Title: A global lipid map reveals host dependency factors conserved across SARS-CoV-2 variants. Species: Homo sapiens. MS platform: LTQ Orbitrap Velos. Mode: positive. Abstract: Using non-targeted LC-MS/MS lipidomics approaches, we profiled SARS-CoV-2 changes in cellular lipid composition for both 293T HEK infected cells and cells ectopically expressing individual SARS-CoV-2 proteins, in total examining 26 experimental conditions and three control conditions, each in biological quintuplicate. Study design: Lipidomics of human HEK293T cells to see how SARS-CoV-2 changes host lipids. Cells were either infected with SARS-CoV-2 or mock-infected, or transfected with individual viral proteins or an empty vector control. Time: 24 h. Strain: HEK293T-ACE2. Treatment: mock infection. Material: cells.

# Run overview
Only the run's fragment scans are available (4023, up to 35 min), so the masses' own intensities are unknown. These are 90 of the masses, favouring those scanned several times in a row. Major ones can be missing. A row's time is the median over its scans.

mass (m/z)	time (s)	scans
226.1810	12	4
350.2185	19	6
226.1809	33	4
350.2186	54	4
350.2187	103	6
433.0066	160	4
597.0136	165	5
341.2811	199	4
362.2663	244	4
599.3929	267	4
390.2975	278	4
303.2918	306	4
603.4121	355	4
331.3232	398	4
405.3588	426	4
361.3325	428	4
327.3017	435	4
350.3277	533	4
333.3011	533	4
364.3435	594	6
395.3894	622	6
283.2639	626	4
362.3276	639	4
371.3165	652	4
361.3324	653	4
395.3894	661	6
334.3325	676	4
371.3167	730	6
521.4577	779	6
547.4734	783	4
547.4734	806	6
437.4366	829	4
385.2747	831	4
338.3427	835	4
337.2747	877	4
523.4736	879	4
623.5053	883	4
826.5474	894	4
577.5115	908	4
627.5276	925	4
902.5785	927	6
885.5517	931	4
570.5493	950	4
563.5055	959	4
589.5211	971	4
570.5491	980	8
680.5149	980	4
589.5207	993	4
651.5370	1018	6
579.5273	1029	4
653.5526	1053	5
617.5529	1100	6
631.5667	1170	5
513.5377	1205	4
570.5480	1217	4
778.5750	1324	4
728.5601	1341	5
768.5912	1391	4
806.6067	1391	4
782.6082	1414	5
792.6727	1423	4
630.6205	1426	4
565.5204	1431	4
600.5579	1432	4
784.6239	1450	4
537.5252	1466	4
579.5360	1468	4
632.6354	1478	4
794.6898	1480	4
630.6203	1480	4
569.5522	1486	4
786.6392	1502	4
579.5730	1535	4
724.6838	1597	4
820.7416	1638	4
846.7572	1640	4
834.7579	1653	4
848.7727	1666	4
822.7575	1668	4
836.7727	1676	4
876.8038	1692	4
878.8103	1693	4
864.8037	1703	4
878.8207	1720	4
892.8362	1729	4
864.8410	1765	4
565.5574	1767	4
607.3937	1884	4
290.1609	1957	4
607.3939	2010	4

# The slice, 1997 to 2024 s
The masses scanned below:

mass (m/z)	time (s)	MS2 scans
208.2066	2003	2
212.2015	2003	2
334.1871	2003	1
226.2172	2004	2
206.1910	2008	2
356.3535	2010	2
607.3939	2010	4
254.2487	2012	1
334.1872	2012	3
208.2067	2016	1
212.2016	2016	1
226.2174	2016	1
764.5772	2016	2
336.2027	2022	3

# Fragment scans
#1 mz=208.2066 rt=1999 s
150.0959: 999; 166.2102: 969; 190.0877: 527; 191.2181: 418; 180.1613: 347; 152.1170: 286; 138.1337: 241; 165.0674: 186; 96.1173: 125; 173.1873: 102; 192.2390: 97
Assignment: Ion formula probably C14H26N+. Some main peaks are unassigned, so the spectrum may be mixed.

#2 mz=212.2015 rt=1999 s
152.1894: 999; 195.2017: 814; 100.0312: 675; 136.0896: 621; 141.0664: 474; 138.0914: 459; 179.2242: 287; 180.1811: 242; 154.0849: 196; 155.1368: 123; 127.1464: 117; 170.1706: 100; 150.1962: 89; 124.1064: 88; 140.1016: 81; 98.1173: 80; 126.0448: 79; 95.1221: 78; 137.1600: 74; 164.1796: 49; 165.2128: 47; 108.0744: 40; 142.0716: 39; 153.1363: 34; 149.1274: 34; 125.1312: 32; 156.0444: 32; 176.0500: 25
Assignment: Ion formula probably C13H26NO+. Some main peaks are unassigned, so the spectrum may be mixed.

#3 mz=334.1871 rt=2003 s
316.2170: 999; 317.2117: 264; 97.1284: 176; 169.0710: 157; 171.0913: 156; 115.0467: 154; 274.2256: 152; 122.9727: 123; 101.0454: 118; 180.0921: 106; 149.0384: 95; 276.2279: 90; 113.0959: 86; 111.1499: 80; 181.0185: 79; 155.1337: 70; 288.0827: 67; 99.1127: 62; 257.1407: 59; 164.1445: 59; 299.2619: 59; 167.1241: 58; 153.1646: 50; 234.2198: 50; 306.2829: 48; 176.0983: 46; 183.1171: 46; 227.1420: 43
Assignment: Fragments with one fitting formula: 164.1445 C11H18N+. Formula: undetermined. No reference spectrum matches.

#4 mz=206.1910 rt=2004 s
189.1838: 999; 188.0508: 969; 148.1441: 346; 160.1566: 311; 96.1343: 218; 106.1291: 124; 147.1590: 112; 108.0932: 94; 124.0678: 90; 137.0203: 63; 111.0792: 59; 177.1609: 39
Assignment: Formula: undetermined. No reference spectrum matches.

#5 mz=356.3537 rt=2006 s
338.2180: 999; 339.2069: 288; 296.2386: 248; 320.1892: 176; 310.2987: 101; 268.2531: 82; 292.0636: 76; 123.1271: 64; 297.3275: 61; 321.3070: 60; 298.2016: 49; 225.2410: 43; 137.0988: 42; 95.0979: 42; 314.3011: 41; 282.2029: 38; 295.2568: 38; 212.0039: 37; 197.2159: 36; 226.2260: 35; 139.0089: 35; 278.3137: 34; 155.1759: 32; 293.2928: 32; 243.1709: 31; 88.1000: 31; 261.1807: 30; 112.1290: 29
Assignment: Ion formula probably C22H46NO2+. Some main peaks are unassigned, so the spectrum may be mixed.

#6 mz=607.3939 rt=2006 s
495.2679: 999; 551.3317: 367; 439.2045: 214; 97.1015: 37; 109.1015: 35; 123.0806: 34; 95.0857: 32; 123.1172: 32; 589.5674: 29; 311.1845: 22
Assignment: C38H56O4P+; most likely C38H55O4P as [M+H]+. No structure assigned.
Candidates for C38H55O4P [M+H]+, with the chance of each:
  CC(C)(C)c1ccc(OP(=O)(Oc2ccc(C(C)(C)C)cc2C(C)(C)C)Oc2ccc(C(C)(C)C)cc2C(C)(C)C)cc1 (in silico), p=0.16
  (2-tert-butylphenyl) bis(2,4-ditert-butylphenyl) phosphate, CC(C)(C)c1ccc(OP(=O)(Oc2ccccc2C(C)(C)C)Oc2ccc(C(C)(C)C)cc2C(C)(C)C)c(C(C)(C)C)c1, p=0.04
  not listed, p=0.80
Peaks:
  551.3317: C34H48O4P+ (loss of C4H8)
  495.2679: C30H40O4P+
  439.2045: C26H32O4P+

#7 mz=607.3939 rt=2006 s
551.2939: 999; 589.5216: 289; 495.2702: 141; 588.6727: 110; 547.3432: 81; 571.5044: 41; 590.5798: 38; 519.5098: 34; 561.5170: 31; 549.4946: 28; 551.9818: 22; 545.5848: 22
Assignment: Ion formula probably C38H56O4P+. This scan alone may not settle the call. Some main peaks are unassigned, so the spectrum may be mixed.

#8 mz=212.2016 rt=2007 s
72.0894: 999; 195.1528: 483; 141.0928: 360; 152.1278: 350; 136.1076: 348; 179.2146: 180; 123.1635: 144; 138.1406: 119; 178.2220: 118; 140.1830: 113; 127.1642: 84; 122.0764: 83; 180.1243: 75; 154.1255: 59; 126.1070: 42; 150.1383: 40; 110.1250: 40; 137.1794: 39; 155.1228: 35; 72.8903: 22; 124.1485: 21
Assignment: Ion formula probably C13H26NO+. Some main peaks are unassigned, so the spectrum may be mixed.

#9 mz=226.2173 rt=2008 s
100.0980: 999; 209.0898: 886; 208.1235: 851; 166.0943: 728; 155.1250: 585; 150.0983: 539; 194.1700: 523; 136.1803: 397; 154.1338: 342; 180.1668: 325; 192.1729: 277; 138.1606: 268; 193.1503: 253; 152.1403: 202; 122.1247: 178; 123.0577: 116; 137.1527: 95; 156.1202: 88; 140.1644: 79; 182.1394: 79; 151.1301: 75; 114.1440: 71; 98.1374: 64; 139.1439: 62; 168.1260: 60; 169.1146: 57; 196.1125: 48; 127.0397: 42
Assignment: Ion formula probably C14H28NO+. This scan alone may not settle the call. Some main peaks are unassigned, so the spectrum may be mixed.

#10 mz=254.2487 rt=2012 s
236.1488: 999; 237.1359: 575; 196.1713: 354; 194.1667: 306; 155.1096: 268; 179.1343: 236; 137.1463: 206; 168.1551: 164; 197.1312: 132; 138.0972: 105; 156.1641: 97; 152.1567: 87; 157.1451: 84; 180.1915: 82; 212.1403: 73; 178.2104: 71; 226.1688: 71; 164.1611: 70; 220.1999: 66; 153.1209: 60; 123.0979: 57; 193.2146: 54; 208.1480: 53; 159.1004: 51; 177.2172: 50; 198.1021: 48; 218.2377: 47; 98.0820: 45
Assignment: Ion formula probably C16H32NO+. Some main peaks are unassigned, so the spectrum may be mixed.

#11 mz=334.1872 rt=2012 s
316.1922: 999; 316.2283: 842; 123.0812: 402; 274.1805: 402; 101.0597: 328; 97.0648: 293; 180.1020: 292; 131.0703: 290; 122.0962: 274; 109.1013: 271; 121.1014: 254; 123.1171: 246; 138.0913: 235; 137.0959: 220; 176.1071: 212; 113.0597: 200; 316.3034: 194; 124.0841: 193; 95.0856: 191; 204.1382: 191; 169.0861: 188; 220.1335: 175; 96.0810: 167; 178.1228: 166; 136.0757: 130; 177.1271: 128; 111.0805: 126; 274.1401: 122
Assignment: Ion formula probably C15H28NO7+. The call may need more than this one scan.
Peaks:
  220.1335: C13H18NO2+
  204.1382: C13H18NO+
  180.1020: C10H14NO2+
  178.1228: C11H16NO+
  177.1271: C12H17O+
  176.1071: C11H14NO+
  169.0861: C9H13O3+
  137.0959: C9H13O+
  131.0703: C6H11O3+
  123.1171: C9H15+
  123.0812: C8H11O+
  121.1014: C9H13+
  113.0597: C6H9O2+
  111.0805: C7H11O+
  109.1013: C8H13+
  101.0597: C5H9O2+
  97.0648: C6H9O+
  95.0856: C7H11+

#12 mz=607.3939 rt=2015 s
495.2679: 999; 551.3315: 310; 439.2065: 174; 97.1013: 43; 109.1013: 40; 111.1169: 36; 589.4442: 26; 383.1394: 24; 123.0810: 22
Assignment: C38H56O4P+; most likely C38H55O4P as [M+H]+. No structure assigned.
Candidates for C38H55O4P [M+H]+, with the chance of each:
  CC(C)(C)c1ccc(OP(=O)(Oc2ccc(C(C)(C)C)cc2C(C)(C)C)Oc2ccc(C(C)(C)C)cc2C(C)(C)C)cc1 (in silico), p=0.16
  (2-tert-butylphenyl) bis(2,4-ditert-butylphenyl) phosphate, CC(C)(C)c1ccc(OP(=O)(Oc2ccccc2C(C)(C)C)Oc2ccc(C(C)(C)C)cc2C(C)(C)C)c(C(C)(C)C)c1, p=0.04
  not listed, p=0.80
Peaks:
  551.3315: C34H48O4P+ (loss of C4H8)
  495.2679: C30H40O4P+
  439.2065: C26H32O4P+
  109.1013: C8H13+
  97.1013: C7H13+

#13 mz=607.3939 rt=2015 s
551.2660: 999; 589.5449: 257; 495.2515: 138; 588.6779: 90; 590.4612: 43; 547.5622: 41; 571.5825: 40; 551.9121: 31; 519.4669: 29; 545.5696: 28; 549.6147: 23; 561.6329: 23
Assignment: Ion formula probably C38H56O4P+. This scan alone may not settle the call. Some main peaks are unassigned, so the spectrum may be mixed.

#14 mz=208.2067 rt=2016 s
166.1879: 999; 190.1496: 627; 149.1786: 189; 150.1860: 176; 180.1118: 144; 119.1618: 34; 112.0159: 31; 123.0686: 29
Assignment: Ion formula probably C14H26N+. Some main peaks are unassigned, so the spectrum may be mixed.

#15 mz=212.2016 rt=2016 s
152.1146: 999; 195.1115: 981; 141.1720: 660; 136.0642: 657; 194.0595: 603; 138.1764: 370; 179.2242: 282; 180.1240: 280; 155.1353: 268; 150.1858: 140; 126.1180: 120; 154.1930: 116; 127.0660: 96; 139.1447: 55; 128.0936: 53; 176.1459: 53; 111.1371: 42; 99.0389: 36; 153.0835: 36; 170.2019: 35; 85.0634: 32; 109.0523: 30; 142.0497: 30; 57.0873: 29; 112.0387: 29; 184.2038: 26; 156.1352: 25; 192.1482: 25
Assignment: Ion formula probably C13H26NO+. Some main peaks are unassigned, so the spectrum may be mixed.

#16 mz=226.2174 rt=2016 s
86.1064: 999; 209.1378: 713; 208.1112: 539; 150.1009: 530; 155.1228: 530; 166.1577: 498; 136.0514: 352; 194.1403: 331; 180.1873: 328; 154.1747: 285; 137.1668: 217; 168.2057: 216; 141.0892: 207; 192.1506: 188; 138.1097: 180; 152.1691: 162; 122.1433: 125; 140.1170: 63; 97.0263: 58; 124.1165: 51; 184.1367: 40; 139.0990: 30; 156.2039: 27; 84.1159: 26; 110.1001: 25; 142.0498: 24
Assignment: Ion formula probably C14H28NO+. This scan alone may not settle the call. Some main peaks are unassigned, so the spectrum may be mixed.

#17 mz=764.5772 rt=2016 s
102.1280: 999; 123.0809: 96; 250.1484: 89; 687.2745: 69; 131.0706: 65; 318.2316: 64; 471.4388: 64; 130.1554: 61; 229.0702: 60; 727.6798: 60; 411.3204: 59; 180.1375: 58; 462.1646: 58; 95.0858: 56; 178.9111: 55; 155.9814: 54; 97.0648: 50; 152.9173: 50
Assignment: Fragments with one fitting formula: 102.1280 C6H16N+, 95.0858 C7H11+. Formula: undetermined. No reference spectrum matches.

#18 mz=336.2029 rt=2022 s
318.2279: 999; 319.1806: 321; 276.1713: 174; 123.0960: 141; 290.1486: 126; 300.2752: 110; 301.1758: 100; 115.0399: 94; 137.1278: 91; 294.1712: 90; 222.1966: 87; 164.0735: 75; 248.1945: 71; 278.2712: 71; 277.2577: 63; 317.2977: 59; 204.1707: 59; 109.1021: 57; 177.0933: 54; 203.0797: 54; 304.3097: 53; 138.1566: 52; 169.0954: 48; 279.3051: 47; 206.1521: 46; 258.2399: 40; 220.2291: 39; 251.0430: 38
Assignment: Fragments with one fitting formula: 115.0399 C5H7O3+, 109.1021 C8H13+. Formula: undetermined. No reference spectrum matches.

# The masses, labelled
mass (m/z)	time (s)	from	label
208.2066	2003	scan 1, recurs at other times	tentatively C14H26N+ (the spectrum may be mixed) (perhaps background, or a peak's tail)
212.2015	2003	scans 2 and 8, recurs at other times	tentatively C13H26NO+ (the spectrum may be mixed) (perhaps background, or a peak's tail)
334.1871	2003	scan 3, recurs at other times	no label (perhaps background, or a peak's tail)
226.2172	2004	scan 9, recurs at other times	tentatively C14H28NO+ (the spectrum may be mixed) (perhaps background, or a peak's tail)
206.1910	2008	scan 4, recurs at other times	no label (perhaps background, or a peak's tail)
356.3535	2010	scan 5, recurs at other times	tentatively C22H46NO2+ (the spectrum may be mixed) (perhaps background, or a peak's tail)
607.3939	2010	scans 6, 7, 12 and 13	probably C38H55O4P [M+H]+
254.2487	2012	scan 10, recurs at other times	tentatively C16H32NO+ (the spectrum may be mixed) (perhaps background, or a peak's tail)
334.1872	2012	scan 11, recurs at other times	tentatively C15H28NO7+ (perhaps background, or a peak's tail)
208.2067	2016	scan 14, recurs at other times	tentatively C14H26N+ (the spectrum may be mixed) (perhaps background, or a peak's tail)
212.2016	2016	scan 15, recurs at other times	tentatively C13H26NO+ (the spectrum may be mixed) (perhaps background, or a peak's tail)
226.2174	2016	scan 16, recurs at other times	tentatively C14H28NO+ (the spectrum may be mixed) (perhaps background, or a peak's tail)
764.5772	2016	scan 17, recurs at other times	no label (perhaps background, or a peak's tail)
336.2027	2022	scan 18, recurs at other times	no label (perhaps background, or a peak's tail)